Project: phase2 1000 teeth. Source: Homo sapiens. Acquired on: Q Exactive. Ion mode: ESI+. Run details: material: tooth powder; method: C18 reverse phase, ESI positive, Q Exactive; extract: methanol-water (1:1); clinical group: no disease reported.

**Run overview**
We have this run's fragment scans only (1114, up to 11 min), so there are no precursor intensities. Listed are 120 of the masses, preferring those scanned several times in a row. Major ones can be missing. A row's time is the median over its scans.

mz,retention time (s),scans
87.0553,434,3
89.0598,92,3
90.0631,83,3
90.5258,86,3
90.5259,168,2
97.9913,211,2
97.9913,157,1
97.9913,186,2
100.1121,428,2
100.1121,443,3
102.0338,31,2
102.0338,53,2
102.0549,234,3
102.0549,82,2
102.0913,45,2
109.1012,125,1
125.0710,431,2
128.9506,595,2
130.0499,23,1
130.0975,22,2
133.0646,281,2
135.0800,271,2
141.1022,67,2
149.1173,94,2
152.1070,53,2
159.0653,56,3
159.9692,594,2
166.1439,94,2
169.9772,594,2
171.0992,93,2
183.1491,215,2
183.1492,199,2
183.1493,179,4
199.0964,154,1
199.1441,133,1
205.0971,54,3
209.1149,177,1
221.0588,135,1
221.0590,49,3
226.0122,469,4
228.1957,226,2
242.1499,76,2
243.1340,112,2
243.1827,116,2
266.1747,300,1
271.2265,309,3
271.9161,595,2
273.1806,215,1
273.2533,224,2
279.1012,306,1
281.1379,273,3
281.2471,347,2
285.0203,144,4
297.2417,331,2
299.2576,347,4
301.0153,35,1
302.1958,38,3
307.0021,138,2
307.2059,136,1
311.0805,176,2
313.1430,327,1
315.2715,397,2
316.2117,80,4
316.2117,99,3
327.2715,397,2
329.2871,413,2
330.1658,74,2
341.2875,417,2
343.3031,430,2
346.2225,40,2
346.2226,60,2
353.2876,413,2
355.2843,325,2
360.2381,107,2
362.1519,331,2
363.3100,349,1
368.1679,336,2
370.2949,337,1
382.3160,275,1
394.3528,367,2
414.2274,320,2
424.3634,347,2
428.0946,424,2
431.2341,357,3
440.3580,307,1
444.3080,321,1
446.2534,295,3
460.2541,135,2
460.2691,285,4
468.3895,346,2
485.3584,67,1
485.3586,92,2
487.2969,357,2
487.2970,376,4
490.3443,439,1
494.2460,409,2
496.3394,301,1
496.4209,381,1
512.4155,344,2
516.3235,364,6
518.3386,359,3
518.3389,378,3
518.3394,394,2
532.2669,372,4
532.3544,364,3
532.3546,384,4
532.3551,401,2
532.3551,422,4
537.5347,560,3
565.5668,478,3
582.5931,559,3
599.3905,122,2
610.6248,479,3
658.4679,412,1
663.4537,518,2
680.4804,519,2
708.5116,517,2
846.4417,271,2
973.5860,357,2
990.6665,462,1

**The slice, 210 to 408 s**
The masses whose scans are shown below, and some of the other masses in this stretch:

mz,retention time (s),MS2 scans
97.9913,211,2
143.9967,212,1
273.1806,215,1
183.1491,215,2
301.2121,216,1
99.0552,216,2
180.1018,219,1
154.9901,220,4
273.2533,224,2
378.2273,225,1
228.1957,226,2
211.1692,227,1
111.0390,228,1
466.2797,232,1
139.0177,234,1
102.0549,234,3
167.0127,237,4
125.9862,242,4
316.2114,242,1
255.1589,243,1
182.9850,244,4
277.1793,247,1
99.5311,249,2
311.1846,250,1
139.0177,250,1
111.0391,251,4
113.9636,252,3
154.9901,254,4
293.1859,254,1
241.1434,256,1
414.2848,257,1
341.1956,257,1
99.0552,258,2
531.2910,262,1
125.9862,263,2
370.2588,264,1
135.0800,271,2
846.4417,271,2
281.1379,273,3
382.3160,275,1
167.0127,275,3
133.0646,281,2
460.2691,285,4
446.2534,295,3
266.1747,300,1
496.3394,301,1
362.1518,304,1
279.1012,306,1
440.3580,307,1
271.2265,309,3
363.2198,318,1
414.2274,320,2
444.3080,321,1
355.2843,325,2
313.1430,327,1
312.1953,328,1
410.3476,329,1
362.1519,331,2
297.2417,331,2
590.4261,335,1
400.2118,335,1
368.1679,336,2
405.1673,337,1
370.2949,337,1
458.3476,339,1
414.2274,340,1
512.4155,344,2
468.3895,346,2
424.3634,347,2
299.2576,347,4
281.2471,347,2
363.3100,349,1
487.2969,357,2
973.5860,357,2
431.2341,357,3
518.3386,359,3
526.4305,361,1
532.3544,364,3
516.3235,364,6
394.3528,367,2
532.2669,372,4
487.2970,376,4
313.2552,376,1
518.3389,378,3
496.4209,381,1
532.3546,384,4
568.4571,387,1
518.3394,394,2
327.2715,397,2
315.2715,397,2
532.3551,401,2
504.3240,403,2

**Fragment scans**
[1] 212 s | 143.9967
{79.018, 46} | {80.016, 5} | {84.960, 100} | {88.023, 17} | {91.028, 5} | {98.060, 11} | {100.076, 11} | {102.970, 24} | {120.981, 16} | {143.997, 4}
Likely calcium adduct ion: CaC3H6NO3+.

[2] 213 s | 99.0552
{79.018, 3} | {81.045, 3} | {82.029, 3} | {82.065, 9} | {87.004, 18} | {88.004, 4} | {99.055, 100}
Ion C4H7N2O+, likely [M+H]+ of C4H6N2O; structure open.

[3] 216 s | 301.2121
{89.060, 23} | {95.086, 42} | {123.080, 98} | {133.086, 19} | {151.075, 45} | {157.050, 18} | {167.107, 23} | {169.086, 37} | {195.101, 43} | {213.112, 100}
Tentative composition C15H29N2O4+.
Fragment ions:
m/z 95.086 C7H11+
m/z 123.080 C8H11O+ (C7H18N2O3 lost)
m/z 151.075 C9H11O2+
m/z 157.050 C7H9O4+ (C8H20N2 lost)
m/z 167.107 C10H15O2+ (C5H14N2O2 lost)
m/z 169.086 C9H13O3+ (C6H16N2O lost)
m/z 213.112 C11H17O4+ (C4H12N2 lost)

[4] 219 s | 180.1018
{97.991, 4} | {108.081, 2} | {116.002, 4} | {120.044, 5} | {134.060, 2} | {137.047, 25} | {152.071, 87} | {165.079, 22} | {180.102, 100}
Tentatively ethyl 4-(methylamino)benzoate, CCOC(=O)c1ccc(NC)cc1 (C10H13NO2, [M+H]+).
Possible structures for C10H13NO2 [M+H]+ (probability):
0.54 ethyl 4-(methylamino)benzoate, CCOC(=O)c1ccc(NC)cc1
0.46 other
Fragment ions:
m/z 120.044 C7H6NO+ (C3H8O lost)
m/z 137.047 C7H7NO2+•
m/z 152.071 C8H10NO2+ (C2H4 lost)
m/z 165.079 C9H11NO2+•
m/z 180.102 C10H14NO2+ precursor

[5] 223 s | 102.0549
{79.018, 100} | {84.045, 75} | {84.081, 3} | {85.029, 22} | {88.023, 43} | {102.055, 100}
Ion C4H8NO2+, likely [M+H]+ of C4H7NO2; structure open.

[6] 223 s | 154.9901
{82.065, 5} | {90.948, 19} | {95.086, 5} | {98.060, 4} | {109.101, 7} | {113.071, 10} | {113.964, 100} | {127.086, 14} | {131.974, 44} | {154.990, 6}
Reads as inorganic or metal-containing ion.

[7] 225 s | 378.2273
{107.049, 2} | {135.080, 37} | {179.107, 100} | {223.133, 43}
Likely CC(C)(c1ccc(OCCO)cc1)c1ccc(OCCOCCO)cc1 (C21H28O5, [M+NH4]+).
Possible structures for C21H28O5 [M+NH4]+ (probability):
0.81 CC(C)(c1ccc(OCCO)cc1)c1ccc(OCCOCCO)cc1
0.19 other
Fragment ions:
m/z 135.080 C9H11O+
m/z 179.107 C11H15O2+ from *C(C)(C)c1ccc(OCCO)cc1
m/z 223.133 C13H19O3+ from *C(C)(C)c1ccc(OCCOCCO)cc1

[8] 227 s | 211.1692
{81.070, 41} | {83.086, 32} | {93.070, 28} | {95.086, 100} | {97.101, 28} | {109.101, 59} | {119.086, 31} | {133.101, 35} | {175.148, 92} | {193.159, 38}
Neutral losses: H2O to 193.159, 2 H2O to 175.148. Low-mass fragments fit 109.101 C8H13+, 97.101 C7H13+, 95.086 C7H11+, 93.070 C7H9+, 83.086 C6H11+, 81.070 C6H9+.

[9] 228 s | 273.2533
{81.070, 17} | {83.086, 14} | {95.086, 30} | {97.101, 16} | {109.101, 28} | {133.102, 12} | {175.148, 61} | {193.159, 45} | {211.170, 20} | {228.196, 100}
Neutral losses: C2H7N to 228.196. Low-mass fragments fit 97.101 C7H13+, 83.086 C6H11+.

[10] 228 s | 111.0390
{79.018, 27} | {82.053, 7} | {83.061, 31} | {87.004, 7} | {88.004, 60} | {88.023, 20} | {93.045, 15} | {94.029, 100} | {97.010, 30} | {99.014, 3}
Unassigned.

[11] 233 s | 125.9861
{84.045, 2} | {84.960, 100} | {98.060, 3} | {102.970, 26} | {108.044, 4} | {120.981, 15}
Likely calcium adduct ion: CaC3H4NO2+.

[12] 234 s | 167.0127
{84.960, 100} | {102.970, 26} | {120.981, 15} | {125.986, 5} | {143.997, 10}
Reads as inorganic or metal-containing ion.

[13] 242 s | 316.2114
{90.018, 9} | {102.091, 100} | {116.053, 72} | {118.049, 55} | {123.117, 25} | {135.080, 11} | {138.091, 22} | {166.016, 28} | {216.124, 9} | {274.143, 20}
Tentative composition C16H30NO5+. Another ion of the same compound would help confirm this.

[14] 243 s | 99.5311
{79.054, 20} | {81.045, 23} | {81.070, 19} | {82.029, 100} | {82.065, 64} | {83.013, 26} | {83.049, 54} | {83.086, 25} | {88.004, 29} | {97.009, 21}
Not annotated.

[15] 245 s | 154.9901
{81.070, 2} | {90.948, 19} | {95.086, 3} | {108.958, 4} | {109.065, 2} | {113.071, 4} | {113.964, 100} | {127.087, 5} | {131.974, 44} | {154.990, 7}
Reads as inorganic or metal-containing ion.

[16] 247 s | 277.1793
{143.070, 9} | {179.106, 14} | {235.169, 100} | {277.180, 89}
Ion C17H25O3+, likely [M+H]+ of C17H24O3; structure open.
Possible structures for C17H24O3 [M+H]+ (probability):
0.09 (3,6-ditert-butyl-2-formylphenyl) acetate, CC(=O)Oc1c(C(C)(C)C)ccc(C(C)(C)C)c1C=O
0.04 (2,6-ditert-butyl-4-formylphenyl) acetate, CC(=O)Oc1c(C(C)(C)C)cc(C=O)cc1C(C)(C)C
0.03 CC(=O)OC=C1C=C(C(C)(C)C)C(=O)C(C(C)(C)C)=C1
0.84 other
Fragment ions:
m/z 143.070 C7H11O3+ (C10H14 lost)
m/z 179.106 C11H15O2+ (C6H10O lost)
m/z 235.169 C15H23O2+ (C2H2O lost)
m/z 277.180 C17H25O3+ precursor

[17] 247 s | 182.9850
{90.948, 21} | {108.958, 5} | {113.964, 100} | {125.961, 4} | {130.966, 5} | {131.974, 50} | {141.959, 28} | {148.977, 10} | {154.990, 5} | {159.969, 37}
Reads as inorganic or metal-containing ion.

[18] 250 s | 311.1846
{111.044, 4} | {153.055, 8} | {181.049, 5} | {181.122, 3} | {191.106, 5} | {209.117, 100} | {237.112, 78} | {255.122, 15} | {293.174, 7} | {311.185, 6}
Ion C17H27O5+, likely [M+H]+ of C17H26O5; structure open.
Fragment ions:
m/z 111.044 C6H7O2+
m/z 153.055 C8H9O3+ (C9H18O2 lost)
m/z 181.049 C9H9O4+ (C8H18O lost)
m/z 191.106 C12H15O2+ (C5H12O3 lost)
m/z 209.117 C12H17O3+ (C5H10O2 lost)
m/z 237.112 C13H17O4+ (C4H10O lost)
m/z 255.122 C13H19O5+ (C4H8 lost)
m/z 293.174 C17H25O4+ (H2O lost)
m/z 311.185 C17H27O5+ precursor

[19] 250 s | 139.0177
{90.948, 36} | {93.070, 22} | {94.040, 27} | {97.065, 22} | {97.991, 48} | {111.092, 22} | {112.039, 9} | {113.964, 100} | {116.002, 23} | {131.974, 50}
Reads as inorganic or metal-containing ion. This scan alone may not settle the call.

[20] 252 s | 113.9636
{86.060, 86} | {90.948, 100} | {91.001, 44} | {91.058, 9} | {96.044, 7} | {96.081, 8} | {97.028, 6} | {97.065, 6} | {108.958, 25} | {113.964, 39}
No confident match or formula.

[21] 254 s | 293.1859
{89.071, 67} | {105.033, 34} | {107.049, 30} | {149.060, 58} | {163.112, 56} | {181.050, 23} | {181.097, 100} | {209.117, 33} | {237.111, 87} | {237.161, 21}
Ion C16H25N2O3+, likely [M+H]+ of C16H24N2O3; structure open. This scan alone may not settle the call.
Fragment ions:
m/z 89.071 C3H9N2O+
m/z 105.033 C7H5O+ (C9H20N2O2 lost)
m/z 107.049 C7H7O+ (C9H18N2O2 lost)
m/z 149.060 C9H9O2+ (C7H16N2O lost)
m/z 163.112 C11H15O+ (C5H10N2O2 lost)
m/z 181.097 C9H13N2O2+ (C7H12O lost)
m/z 209.117 C12H17O3+ (C4H8N2 lost)
m/z 237.161 C13H21N2O2+ (C3H4O lost)

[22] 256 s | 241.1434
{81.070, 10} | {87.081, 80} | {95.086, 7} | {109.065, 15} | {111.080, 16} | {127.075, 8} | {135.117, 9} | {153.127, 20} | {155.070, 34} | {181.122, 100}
Tentative composition C13H21O4+.
Possible structures for C13H20O4 [M+H]+ (probability):
0.10 3,3-dimethyl-1,5-dioxacyclotridec-9-ene-6,13-dione, CC1(C)COC(=O)CCC=CCCC(=O)OC1
0.04 5,5-dimethyl-3,7-dioxabicyclo[7.2.2]tridecane-2,8-dione, CC1(C)COC(=O)C2CCC(CC2)C(=O)OC1
0.86 other
Fragment ions:
m/z 81.070 C6H9+ (C7H12O4 lost)
m/z 87.081 C5H11O+ (C8H10O3 lost)
m/z 95.086 C7H11+ (C6H10O4 lost)
m/z 109.065 C7H9O+ (C6H12O3 lost)
m/z 111.080 C7H11O+ (C6H10O3 lost)
m/z 127.075 C7H11O2+ (C6H10O2 lost)
m/z 135.117 C10H15+ (C3H6O4 lost)
m/z 153.127 C10H17O+ (C3H4O3 lost)
m/z 155.070 C8H11O3+ (C5H10O lost)
m/z 181.122 C11H17O2+ (C2H4O2 lost)

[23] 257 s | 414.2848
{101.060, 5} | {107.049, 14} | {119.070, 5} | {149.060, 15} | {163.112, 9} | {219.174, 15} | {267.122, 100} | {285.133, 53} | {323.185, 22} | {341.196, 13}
Ion formula C22H40NO6+; adduct and structure open. Much of the strong signal is not assigned to this ion.

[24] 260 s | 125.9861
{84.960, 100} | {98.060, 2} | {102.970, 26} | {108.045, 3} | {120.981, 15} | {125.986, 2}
Likely calcium adduct ion: CaC3H4NO2+.

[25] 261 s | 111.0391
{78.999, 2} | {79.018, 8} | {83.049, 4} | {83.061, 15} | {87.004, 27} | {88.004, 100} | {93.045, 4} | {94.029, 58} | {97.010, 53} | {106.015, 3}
No confident match or formula.

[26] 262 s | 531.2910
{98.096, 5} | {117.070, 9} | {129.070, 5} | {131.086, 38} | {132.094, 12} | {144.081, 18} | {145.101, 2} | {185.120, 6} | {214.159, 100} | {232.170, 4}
Low-mass fragments fit 144.081 C10H10N+, 131.086 C10H11+, 117.070 C9H9+, 98.096 C6H12N+. Ranked ion formulas (unconfirmed): C25H43N2O10+, score 0.35.

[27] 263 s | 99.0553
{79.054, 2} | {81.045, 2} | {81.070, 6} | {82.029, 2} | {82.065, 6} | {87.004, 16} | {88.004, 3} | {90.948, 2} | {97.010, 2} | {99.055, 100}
Ion C4H7N2O+, likely [M+H]+ of C4H6N2O; structure open.

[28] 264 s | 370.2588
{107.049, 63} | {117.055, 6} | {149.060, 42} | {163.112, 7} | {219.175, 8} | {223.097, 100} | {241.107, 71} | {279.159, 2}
Ion formula C20H36NO5+; adduct and structure open.
Fragment ions:
m/z 107.049 C7H7O+
m/z 117.055 C5H9O3+
m/z 149.060 C9H9O2+
m/z 163.112 C11H15O+
m/z 219.175 C15H23O+ (C5H13NO4 lost)
m/z 241.107 C12H17O5+ (C8H19N lost)

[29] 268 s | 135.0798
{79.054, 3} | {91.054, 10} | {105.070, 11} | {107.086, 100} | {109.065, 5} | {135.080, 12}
Ion C9H11O+, likely [M+H]+ of C9H10O; structure open.
Possible structures for C9H10O [M+H]+ (probability):
0.15 3,4-Dimethylbenzaldehyde, Cc1ccc(C=O)cc1C
0.07 2,4-Dimethylbenzaldehyde, Cc1ccc(C=O)c(C)c1
0.04 3,5-Dimethylbenzaldehyde, Cc1cc(C)cc(C=O)c1
0.74 other
Fragment ions:
m/z 91.054 C7H7+ (C2H4O lost)
m/z 105.070 C8H9+ (CH2O lost)
m/z 107.086 C8H11+ (CO lost)
m/z 109.065 C7H9O+ (C2H2 lost)
m/z 135.080 C9H11O+ precursor

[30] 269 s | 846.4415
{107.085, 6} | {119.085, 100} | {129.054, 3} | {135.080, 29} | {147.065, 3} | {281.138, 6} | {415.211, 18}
Tentatively Dimethyldibenzylidene sorbitol, Cc1ccc(C2OC3COC(c4ccc(C)c(C)c4)OC3C(C(O)CO)O2)cc1C or a related isomer (C24H30O6, [2M+NH4]+). Another ion of the same compound would help confirm this.
Fragment ions:
m/z 107.085 C8H11+
m/z 119.085 C9H11+
m/z 135.080 C9H11O+
m/z 281.138 C15H21O5+
m/z 415.211 C24H31O6+

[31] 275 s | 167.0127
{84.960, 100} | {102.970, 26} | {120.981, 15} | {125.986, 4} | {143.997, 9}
Reads as inorganic or metal-containing ion.

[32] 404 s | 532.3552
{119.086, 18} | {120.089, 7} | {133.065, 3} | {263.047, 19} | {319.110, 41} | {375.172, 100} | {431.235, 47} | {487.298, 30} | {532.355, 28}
Tentative composition C31H48NO6+. What was isolated is the M+2 isotope of that ion.

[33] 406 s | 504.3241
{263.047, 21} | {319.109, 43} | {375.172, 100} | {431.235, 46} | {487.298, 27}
Tentatively CC(C)(C)c1cc2c(c(C(C)(C)C)c1)OP(=O)(O)Oc1c(cc(C(C)(C)C)cc1C(C)(C)C)C2 (C29H43O4P, [M+NH4]+).
Possible structures for C29H43O4P [M+NH4]+ (probability):
0.63 CC(C)(C)c1cc2c(c(C(C)(C)C)c1)OP(=O)(O)Oc1c(cc(C(C)(C)C)cc1C(C)(C)C)C2
0.37 other
Fragment ions:
m/z 263.047 C13H12O4P+
m/z 319.109 C17H20O4P+ (C12H27N lost)
m/z 375.172 C21H28O4P+ (C8H19N lost)
m/z 431.235 C25H36O4P+ (C4H11N lost)
m/z 487.298 C29H44O4P+ (NH3 lost)

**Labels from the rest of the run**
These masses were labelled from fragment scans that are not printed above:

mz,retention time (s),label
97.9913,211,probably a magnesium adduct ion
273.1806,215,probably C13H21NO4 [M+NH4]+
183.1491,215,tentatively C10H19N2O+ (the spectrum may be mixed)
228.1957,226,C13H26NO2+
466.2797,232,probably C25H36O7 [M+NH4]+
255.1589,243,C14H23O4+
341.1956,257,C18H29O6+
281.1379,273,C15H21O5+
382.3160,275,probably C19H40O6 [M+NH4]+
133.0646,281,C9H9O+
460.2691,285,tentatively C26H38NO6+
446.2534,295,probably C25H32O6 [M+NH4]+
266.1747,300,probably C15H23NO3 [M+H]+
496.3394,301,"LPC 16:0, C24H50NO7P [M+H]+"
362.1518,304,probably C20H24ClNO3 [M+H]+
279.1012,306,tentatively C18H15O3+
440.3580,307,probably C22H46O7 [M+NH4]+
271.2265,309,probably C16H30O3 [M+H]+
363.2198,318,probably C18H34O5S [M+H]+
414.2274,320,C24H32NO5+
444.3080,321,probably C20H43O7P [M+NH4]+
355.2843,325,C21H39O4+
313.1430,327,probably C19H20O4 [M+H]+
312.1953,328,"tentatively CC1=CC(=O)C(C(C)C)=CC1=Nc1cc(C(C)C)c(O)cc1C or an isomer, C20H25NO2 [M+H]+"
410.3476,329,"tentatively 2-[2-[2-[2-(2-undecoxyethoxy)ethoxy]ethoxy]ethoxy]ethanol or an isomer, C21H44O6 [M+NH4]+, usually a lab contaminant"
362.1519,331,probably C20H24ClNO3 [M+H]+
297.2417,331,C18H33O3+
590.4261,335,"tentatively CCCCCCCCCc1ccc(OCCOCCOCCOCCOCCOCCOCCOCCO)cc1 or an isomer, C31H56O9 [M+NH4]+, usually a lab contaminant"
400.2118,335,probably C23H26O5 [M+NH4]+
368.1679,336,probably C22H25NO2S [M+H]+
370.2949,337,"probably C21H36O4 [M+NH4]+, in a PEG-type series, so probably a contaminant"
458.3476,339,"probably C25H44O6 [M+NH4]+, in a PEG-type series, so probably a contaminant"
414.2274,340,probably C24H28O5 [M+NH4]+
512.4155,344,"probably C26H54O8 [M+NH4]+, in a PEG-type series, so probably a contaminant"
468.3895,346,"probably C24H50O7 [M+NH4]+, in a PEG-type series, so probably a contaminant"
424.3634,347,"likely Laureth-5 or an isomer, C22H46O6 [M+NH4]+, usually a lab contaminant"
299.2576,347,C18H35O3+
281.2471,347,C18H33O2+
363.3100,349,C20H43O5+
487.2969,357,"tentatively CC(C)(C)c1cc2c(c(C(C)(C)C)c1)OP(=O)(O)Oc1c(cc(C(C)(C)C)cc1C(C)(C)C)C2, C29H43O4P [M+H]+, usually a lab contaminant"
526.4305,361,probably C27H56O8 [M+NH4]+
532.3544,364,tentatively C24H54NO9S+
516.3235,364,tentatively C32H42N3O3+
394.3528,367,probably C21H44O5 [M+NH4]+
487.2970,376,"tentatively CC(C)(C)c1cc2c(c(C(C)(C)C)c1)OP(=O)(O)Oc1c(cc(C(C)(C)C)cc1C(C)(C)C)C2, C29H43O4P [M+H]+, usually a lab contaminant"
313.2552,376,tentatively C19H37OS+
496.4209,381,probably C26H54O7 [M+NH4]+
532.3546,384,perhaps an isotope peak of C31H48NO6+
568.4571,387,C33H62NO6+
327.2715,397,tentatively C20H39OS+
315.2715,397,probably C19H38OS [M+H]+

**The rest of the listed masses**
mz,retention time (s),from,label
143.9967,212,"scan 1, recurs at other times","probably a calcium adduct ion (perhaps background, or a peak's tail)"
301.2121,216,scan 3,tentatively C15H29N2O4+
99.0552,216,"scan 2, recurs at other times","probably C4H6N2O [M+H]+ (perhaps background, or a peak's tail)"
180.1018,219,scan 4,"tentatively ethyl 4-(methylamino)benzoate, C10H13NO2 [M+H]+"
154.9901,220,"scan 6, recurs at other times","probably an inorganic or metal-containing ion (perhaps background, or a peak's tail)"
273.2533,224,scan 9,unassigned
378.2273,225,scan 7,"likely CC(C)(c1ccc(OCCO)cc1)c1ccc(OCCOCCO)cc1, C21H28O5 [M+NH4]+, usually a lab contaminant"
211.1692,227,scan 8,unassigned
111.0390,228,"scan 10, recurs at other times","unassigned (perhaps background, or a peak's tail)"
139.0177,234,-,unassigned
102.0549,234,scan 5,probably C4H7NO2 [M+H]+
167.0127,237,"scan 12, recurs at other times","probably an inorganic or metal-containing ion (perhaps background, or a peak's tail)"
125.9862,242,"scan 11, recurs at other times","probably a calcium adduct ion (perhaps background, or a peak's tail)"
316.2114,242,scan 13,tentatively C16H30NO5+
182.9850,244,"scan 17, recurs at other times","probably an inorganic or metal-containing ion (perhaps background, or a peak's tail)"
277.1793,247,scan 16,probably C17H24O3 [M+H]+
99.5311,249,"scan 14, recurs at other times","unassigned (perhaps background, or a peak's tail)"
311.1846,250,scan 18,probably C17H26O5 [M+H]+
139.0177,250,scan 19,probably an inorganic or metal-containing ion
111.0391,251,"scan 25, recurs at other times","unassigned (perhaps background, or a peak's tail)"
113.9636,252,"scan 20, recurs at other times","unassigned (perhaps background, or a peak's tail)"
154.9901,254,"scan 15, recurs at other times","probably an inorganic or metal-containing ion (perhaps background, or a peak's tail)"
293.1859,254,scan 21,probably C16H24N2O3 [M+H]+
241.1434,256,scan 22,tentatively C13H21O4+
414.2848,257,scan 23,probably C22H40NO6+ (the spectrum may be mixed)
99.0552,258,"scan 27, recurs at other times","probably C4H6N2O [M+H]+ (perhaps background, or a peak's tail)"
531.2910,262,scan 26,unassigned
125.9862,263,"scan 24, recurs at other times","probably a calcium adduct ion (perhaps background, or a peak's tail)"
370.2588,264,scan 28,C20H36NO5+
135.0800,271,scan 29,probably C9H10O [M+H]+
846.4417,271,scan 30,"tentatively Dimethyldibenzylidene sorbitol or an isomer, C24H30O6 [2M+NH4]+"
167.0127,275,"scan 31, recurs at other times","probably an inorganic or metal-containing ion (perhaps background, or a peak's tail)"
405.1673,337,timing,probably [M+Na]+ of the molecule that gives 400.2118 (C23H26O5)
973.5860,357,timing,"probably [2M+H]+ of the molecule that gives 487.2969 (C29H43O4P), usually a lab contaminant"
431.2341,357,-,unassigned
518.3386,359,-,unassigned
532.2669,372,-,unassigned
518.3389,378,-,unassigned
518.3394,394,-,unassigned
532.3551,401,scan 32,perhaps an isotope peak of C31H48NO6+
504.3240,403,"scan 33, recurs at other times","tentatively CC(C)(C)c1cc2c(c(C(C)(C)C)c1)OP(=O)(O)Oc1c(cc(C(C)(C)C)cc1C(C)(C)C)C2, C29H43O4P [M+NH4]+, usually a lab contaminant (perhaps background, or a peak's tail)"

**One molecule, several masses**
- At 335 s, 2 masses probably come from one molecule, C23H26O5: 400.2118 [M+NH4]+ and 405.1673 [M+Na]+.
- At 357 s, 2 masses probably come from one molecule, tentatively CC(C)(C)c1cc2c(c(C(C)(C)C)c1)OP(=O)(O)Oc1c(cc(C(C)(C)C)cc1C(C)(C)C)C2 (C29H43O4P), usually a lab contaminant: 487.2969 [M+H]+ and 973.5860 [2M+H]+.